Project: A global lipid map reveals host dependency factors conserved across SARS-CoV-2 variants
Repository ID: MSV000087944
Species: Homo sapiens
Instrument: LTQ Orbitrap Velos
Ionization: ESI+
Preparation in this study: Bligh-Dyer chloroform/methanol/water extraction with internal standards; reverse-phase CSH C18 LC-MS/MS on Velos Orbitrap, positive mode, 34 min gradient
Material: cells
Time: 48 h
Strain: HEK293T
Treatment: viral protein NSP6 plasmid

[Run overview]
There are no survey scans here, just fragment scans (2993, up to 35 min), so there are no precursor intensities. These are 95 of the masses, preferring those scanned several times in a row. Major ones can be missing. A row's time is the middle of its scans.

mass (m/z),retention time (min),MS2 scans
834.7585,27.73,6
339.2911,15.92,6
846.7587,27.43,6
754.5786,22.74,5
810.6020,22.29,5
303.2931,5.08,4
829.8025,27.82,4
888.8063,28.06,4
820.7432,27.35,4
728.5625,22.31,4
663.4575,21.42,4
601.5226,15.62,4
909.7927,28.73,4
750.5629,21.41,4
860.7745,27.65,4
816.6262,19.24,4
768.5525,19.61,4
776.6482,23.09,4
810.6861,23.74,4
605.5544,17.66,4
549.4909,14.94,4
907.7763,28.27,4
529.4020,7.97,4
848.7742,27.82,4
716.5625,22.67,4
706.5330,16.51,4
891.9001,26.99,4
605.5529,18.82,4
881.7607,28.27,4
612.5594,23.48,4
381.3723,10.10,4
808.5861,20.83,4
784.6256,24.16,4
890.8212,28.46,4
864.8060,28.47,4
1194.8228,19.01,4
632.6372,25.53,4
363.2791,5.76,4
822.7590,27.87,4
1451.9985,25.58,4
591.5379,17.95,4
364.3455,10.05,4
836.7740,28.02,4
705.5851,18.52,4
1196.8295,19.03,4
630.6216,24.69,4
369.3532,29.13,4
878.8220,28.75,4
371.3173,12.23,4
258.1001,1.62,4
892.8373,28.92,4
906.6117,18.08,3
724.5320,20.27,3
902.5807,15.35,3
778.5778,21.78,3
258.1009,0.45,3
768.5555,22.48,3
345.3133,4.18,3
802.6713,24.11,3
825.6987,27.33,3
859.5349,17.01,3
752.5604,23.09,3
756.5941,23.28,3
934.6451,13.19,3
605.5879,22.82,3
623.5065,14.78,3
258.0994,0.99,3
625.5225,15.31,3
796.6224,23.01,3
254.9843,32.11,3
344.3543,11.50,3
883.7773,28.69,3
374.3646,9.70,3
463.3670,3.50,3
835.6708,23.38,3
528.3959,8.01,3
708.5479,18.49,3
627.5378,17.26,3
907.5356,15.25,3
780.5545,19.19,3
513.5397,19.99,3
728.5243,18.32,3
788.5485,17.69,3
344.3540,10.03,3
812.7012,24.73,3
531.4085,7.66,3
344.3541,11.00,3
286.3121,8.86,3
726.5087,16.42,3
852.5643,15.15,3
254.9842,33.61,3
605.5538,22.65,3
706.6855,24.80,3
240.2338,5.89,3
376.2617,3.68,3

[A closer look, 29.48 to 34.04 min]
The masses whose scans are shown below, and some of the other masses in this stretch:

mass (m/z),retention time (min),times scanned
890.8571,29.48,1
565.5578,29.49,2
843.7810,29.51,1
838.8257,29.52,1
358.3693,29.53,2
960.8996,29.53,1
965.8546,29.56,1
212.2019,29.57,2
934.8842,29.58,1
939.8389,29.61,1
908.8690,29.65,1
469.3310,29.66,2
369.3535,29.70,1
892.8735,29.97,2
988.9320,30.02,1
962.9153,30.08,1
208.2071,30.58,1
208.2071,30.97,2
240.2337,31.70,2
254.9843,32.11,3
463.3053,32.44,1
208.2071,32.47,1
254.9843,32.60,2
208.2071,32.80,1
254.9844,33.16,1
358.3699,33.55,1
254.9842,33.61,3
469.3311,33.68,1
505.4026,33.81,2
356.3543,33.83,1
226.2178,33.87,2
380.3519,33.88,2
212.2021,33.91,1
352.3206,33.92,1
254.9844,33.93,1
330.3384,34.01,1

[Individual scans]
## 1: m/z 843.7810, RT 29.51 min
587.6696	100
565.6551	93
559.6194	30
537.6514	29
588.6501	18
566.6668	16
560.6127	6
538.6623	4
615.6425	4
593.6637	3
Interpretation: Ion formula probably C53H104NaO5+. This ion alone may not settle the call.

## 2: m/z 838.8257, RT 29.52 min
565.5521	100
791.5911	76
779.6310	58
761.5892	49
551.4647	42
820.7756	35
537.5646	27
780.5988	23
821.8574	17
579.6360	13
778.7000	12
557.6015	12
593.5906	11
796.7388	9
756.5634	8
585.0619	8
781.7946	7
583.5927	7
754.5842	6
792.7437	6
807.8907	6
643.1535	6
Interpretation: Composition C53H108NO5+; not identified further. This scan alone may not settle the call.

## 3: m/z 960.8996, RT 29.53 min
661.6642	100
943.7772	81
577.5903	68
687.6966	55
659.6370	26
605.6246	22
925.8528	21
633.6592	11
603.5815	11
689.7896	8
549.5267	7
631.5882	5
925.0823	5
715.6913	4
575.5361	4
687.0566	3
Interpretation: Ion formula probably C61H118NO6+.

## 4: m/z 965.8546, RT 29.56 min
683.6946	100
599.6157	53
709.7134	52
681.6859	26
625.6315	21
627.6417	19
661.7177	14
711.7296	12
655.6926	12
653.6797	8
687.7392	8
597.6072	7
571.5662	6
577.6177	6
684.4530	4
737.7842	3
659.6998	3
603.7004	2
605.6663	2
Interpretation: Ion formula probably C61H114NaO6+.
Peaks:
- 687.7392 C48H95O+
- 683.6946 C44H91O4+
- 599.6157 C42H79O+

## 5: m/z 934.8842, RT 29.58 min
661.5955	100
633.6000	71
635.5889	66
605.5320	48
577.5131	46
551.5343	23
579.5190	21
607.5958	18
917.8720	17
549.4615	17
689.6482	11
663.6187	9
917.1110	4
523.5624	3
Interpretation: Composition C59H116NO6+; not identified further.

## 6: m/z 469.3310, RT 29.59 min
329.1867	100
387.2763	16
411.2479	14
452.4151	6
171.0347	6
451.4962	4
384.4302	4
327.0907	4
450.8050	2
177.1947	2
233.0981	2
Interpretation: Ion formula probably C28H46NaO4+. This scan alone may not settle the call. Much of the strong signal is not assigned to this ion.

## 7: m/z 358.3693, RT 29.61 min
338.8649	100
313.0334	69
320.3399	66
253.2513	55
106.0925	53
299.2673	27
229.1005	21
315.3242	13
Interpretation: Ion formula probably C22H48NO2+. Much of the strong signal is not assigned to this ion.

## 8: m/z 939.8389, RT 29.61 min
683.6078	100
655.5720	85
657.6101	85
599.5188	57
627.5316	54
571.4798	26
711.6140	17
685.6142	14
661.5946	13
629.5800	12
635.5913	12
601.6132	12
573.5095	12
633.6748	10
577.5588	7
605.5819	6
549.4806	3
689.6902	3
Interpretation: Ion formula probably C59H112NaO6+. This scan alone may not settle the call.

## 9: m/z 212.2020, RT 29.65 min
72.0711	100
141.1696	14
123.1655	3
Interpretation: Ion formula probably C13H26NO+. Much of the strong signal is not assigned to this ion.

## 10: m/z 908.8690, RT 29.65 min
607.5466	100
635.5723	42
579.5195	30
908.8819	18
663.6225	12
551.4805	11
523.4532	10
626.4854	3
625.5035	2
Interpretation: Composition C57H114NO6+; not identified further. This scan alone may not settle the call. Much of the strong signal is not assigned to this ion.

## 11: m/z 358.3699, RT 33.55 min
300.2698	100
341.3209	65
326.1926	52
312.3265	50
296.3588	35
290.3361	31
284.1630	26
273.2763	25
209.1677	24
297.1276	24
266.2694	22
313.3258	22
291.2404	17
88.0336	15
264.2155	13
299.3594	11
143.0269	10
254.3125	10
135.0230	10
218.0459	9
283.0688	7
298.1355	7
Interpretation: Ion formula probably C22H48NO2+.

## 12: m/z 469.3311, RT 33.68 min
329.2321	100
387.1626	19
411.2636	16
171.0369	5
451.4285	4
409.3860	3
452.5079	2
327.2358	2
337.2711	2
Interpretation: Ion formula probably C28H46NaO4+. This scan alone may not settle the call. Much of the strong signal is not assigned to this ion.

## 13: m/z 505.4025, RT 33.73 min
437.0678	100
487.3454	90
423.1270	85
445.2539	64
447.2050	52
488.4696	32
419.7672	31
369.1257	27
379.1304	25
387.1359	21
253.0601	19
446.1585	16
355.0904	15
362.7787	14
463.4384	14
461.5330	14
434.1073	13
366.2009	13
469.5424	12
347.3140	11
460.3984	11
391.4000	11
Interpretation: Ion formula probably C30H53N2O4+. This scan alone may not settle the call. Much of the strong signal is not assigned to this ion.

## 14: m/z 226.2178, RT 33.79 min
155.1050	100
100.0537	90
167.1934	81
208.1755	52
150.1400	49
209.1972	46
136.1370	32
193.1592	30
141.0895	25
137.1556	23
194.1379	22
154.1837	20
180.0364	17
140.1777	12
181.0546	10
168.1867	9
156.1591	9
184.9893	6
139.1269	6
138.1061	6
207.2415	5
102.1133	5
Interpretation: Ion formula probably C14H28NO+. This scan alone may not settle the call. Much of the strong signal is not assigned to this ion.

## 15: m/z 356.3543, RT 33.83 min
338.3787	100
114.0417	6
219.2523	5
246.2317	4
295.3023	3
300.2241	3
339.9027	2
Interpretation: Composition C22H46NO2+; not identified further. Much of the strong signal is not assigned to this ion.

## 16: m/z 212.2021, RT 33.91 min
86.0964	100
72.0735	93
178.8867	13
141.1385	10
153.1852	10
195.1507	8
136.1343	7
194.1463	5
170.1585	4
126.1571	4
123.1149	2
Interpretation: Ion formula probably C13H26NO+. Much of the strong signal is not assigned to this ion.

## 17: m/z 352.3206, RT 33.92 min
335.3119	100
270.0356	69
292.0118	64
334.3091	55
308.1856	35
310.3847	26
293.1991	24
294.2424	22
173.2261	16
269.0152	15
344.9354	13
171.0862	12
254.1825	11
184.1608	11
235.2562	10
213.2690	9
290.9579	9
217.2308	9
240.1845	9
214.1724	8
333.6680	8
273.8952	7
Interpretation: Ion formula probably C20H43NNaO2+. This ion alone may not settle the call. Much of the strong signal is not assigned to this ion.

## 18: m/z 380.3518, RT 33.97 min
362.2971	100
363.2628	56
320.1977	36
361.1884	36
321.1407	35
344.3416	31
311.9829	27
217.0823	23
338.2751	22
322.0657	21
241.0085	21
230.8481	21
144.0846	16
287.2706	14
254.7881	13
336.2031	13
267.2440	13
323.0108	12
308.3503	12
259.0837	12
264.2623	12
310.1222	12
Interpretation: Ion formula probably C22H47NNaO2+. This ion alone may not settle the call. Much of the strong signal is not assigned to this ion.

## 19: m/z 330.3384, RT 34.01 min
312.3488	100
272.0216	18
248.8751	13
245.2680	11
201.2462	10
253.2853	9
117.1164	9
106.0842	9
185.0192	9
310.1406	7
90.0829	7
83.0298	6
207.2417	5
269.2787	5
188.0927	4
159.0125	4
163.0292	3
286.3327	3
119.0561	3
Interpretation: Ion formula probably C20H44NO2+. Much of the strong signal is not assigned to this ion.

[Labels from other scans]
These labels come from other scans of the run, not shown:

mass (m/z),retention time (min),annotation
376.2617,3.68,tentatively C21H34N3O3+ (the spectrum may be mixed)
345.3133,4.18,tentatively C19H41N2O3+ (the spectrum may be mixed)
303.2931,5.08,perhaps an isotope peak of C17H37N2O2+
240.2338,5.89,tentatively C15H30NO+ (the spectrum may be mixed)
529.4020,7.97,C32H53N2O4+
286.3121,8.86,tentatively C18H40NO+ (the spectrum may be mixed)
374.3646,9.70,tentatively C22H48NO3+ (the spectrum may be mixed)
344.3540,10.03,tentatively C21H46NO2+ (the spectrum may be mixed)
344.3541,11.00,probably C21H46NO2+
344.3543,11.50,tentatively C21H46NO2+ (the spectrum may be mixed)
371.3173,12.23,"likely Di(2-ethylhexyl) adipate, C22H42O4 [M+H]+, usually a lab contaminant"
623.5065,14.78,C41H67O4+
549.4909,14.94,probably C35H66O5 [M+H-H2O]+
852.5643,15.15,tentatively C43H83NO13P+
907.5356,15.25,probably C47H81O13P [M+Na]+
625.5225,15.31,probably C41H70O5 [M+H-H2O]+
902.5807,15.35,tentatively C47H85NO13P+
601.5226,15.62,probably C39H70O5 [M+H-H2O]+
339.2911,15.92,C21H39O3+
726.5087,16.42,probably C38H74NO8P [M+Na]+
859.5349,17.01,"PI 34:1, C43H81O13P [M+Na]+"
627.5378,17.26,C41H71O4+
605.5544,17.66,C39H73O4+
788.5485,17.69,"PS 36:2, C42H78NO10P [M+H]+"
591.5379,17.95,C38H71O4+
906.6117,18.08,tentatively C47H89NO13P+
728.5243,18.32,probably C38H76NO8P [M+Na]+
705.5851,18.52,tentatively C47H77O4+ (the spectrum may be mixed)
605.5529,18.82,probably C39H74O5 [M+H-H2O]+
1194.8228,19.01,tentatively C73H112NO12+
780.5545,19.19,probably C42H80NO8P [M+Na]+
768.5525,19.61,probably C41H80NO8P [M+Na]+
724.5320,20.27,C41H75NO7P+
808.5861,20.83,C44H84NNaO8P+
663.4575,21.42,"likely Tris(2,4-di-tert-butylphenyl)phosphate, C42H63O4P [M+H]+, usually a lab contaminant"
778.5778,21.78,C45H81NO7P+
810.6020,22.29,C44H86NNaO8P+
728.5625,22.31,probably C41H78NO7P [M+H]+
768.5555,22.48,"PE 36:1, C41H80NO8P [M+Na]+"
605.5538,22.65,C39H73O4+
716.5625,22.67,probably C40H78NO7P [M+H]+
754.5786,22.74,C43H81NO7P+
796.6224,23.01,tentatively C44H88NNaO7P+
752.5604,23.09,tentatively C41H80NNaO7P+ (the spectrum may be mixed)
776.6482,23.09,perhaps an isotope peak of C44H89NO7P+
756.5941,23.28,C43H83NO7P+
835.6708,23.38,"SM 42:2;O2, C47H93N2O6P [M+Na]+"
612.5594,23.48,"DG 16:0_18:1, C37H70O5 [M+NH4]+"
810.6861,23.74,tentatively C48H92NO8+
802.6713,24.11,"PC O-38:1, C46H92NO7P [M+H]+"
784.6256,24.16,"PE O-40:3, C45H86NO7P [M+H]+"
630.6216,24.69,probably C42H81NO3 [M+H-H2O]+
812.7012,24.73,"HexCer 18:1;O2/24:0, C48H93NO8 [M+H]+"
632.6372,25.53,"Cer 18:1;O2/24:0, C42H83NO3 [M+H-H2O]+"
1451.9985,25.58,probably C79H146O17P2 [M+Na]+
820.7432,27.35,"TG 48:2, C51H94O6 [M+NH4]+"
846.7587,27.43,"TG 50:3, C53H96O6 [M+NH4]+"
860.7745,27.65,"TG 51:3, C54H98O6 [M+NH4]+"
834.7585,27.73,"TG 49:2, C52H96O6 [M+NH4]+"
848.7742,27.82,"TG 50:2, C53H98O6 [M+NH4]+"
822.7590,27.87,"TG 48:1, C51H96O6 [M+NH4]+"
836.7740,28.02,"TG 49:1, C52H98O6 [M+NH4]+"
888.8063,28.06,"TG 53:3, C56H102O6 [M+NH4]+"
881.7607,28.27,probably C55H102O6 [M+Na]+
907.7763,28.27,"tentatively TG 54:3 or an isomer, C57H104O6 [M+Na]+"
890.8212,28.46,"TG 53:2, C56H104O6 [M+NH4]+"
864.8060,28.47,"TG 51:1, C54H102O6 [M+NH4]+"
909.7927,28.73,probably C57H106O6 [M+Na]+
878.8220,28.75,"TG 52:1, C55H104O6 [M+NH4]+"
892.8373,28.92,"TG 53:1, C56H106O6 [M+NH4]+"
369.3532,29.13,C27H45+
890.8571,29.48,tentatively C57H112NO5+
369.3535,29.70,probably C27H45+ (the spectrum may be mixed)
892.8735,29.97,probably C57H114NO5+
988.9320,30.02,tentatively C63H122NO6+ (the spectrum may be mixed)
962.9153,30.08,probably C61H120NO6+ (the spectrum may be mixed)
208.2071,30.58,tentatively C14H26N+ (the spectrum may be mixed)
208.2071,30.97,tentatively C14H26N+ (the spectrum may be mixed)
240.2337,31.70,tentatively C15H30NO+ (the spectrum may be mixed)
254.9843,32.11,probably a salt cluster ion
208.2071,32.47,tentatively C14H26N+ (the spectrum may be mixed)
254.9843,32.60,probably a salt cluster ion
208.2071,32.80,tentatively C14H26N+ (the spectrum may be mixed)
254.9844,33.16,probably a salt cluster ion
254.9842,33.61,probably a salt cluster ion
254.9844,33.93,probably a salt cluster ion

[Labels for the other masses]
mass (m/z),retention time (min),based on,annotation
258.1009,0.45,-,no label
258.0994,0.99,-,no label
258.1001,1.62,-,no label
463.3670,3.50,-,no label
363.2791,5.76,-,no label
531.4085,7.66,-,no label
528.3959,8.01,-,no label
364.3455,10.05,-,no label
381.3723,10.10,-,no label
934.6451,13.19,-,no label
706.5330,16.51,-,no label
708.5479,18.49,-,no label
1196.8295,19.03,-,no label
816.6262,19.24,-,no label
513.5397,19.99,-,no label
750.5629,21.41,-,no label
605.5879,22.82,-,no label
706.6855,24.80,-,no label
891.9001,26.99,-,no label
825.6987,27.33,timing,probably [M+Na]+ of the molecule that gives 820.7432 (TG 48:2)
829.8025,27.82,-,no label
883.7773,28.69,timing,probably [M+Na]+ of the molecule that gives 878.8220 (TG 52:1)
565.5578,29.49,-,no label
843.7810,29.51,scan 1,tentatively C53H104NaO5+
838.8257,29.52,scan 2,probably C53H108NO5+
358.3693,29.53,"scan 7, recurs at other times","tentatively C22H48NO2+ (the spectrum may be mixed) (perhaps background, or a peak's tail)"
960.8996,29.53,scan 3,tentatively C61H118NO6+
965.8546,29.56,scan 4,tentatively C61H114NaO6+
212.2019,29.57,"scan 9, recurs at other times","tentatively C13H26NO+ (the spectrum may be mixed) (perhaps background, or a peak's tail)"
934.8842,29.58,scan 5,probably C59H116NO6+
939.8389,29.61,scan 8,tentatively C59H112NaO6+
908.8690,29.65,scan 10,probably C57H114NO6+ (the spectrum may be mixed)
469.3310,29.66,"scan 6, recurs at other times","tentatively C28H46NaO4+ (the spectrum may be mixed) (perhaps background, or a peak's tail)"
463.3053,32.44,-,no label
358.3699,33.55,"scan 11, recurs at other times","tentatively C22H48NO2+ (perhaps background, or a peak's tail)"
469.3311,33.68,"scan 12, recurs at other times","tentatively C28H46NaO4+ (the spectrum may be mixed) (perhaps background, or a peak's tail)"
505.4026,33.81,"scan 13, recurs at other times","tentatively C30H53N2O4+ (the spectrum may be mixed) (perhaps background, or a peak's tail)"
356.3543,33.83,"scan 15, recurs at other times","probably C22H46NO2+ (the spectrum may be mixed) (perhaps background, or a peak's tail)"
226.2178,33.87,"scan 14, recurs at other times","tentatively C14H28NO+ (the spectrum may be mixed) (perhaps background, or a peak's tail)"
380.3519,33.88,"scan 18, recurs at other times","tentatively C22H47NNaO2+ (the spectrum may be mixed) (perhaps background, or a peak's tail)"
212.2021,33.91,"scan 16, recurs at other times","tentatively C13H26NO+ (the spectrum may be mixed) (perhaps background, or a peak's tail)"
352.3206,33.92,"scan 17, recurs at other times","tentatively C20H43NNaO2+ (the spectrum may be mixed) (perhaps background, or a peak's tail)"
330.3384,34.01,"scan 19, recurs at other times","tentatively C20H44NO2+ (the spectrum may be mixed) (perhaps background, or a peak's tail)"

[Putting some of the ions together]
- At 27.35 min, 2 masses probably come from one molecule, TG 48:2 (C51H94O6): 820.7432 [M+NH4]+ and 825.6987 [M+Na]+.
- At 28.75 min, 2 masses probably come from one molecule, TG 52:1 (C55H104O6): 878.8220 [M+NH4]+ and 883.7773 [M+Na]+.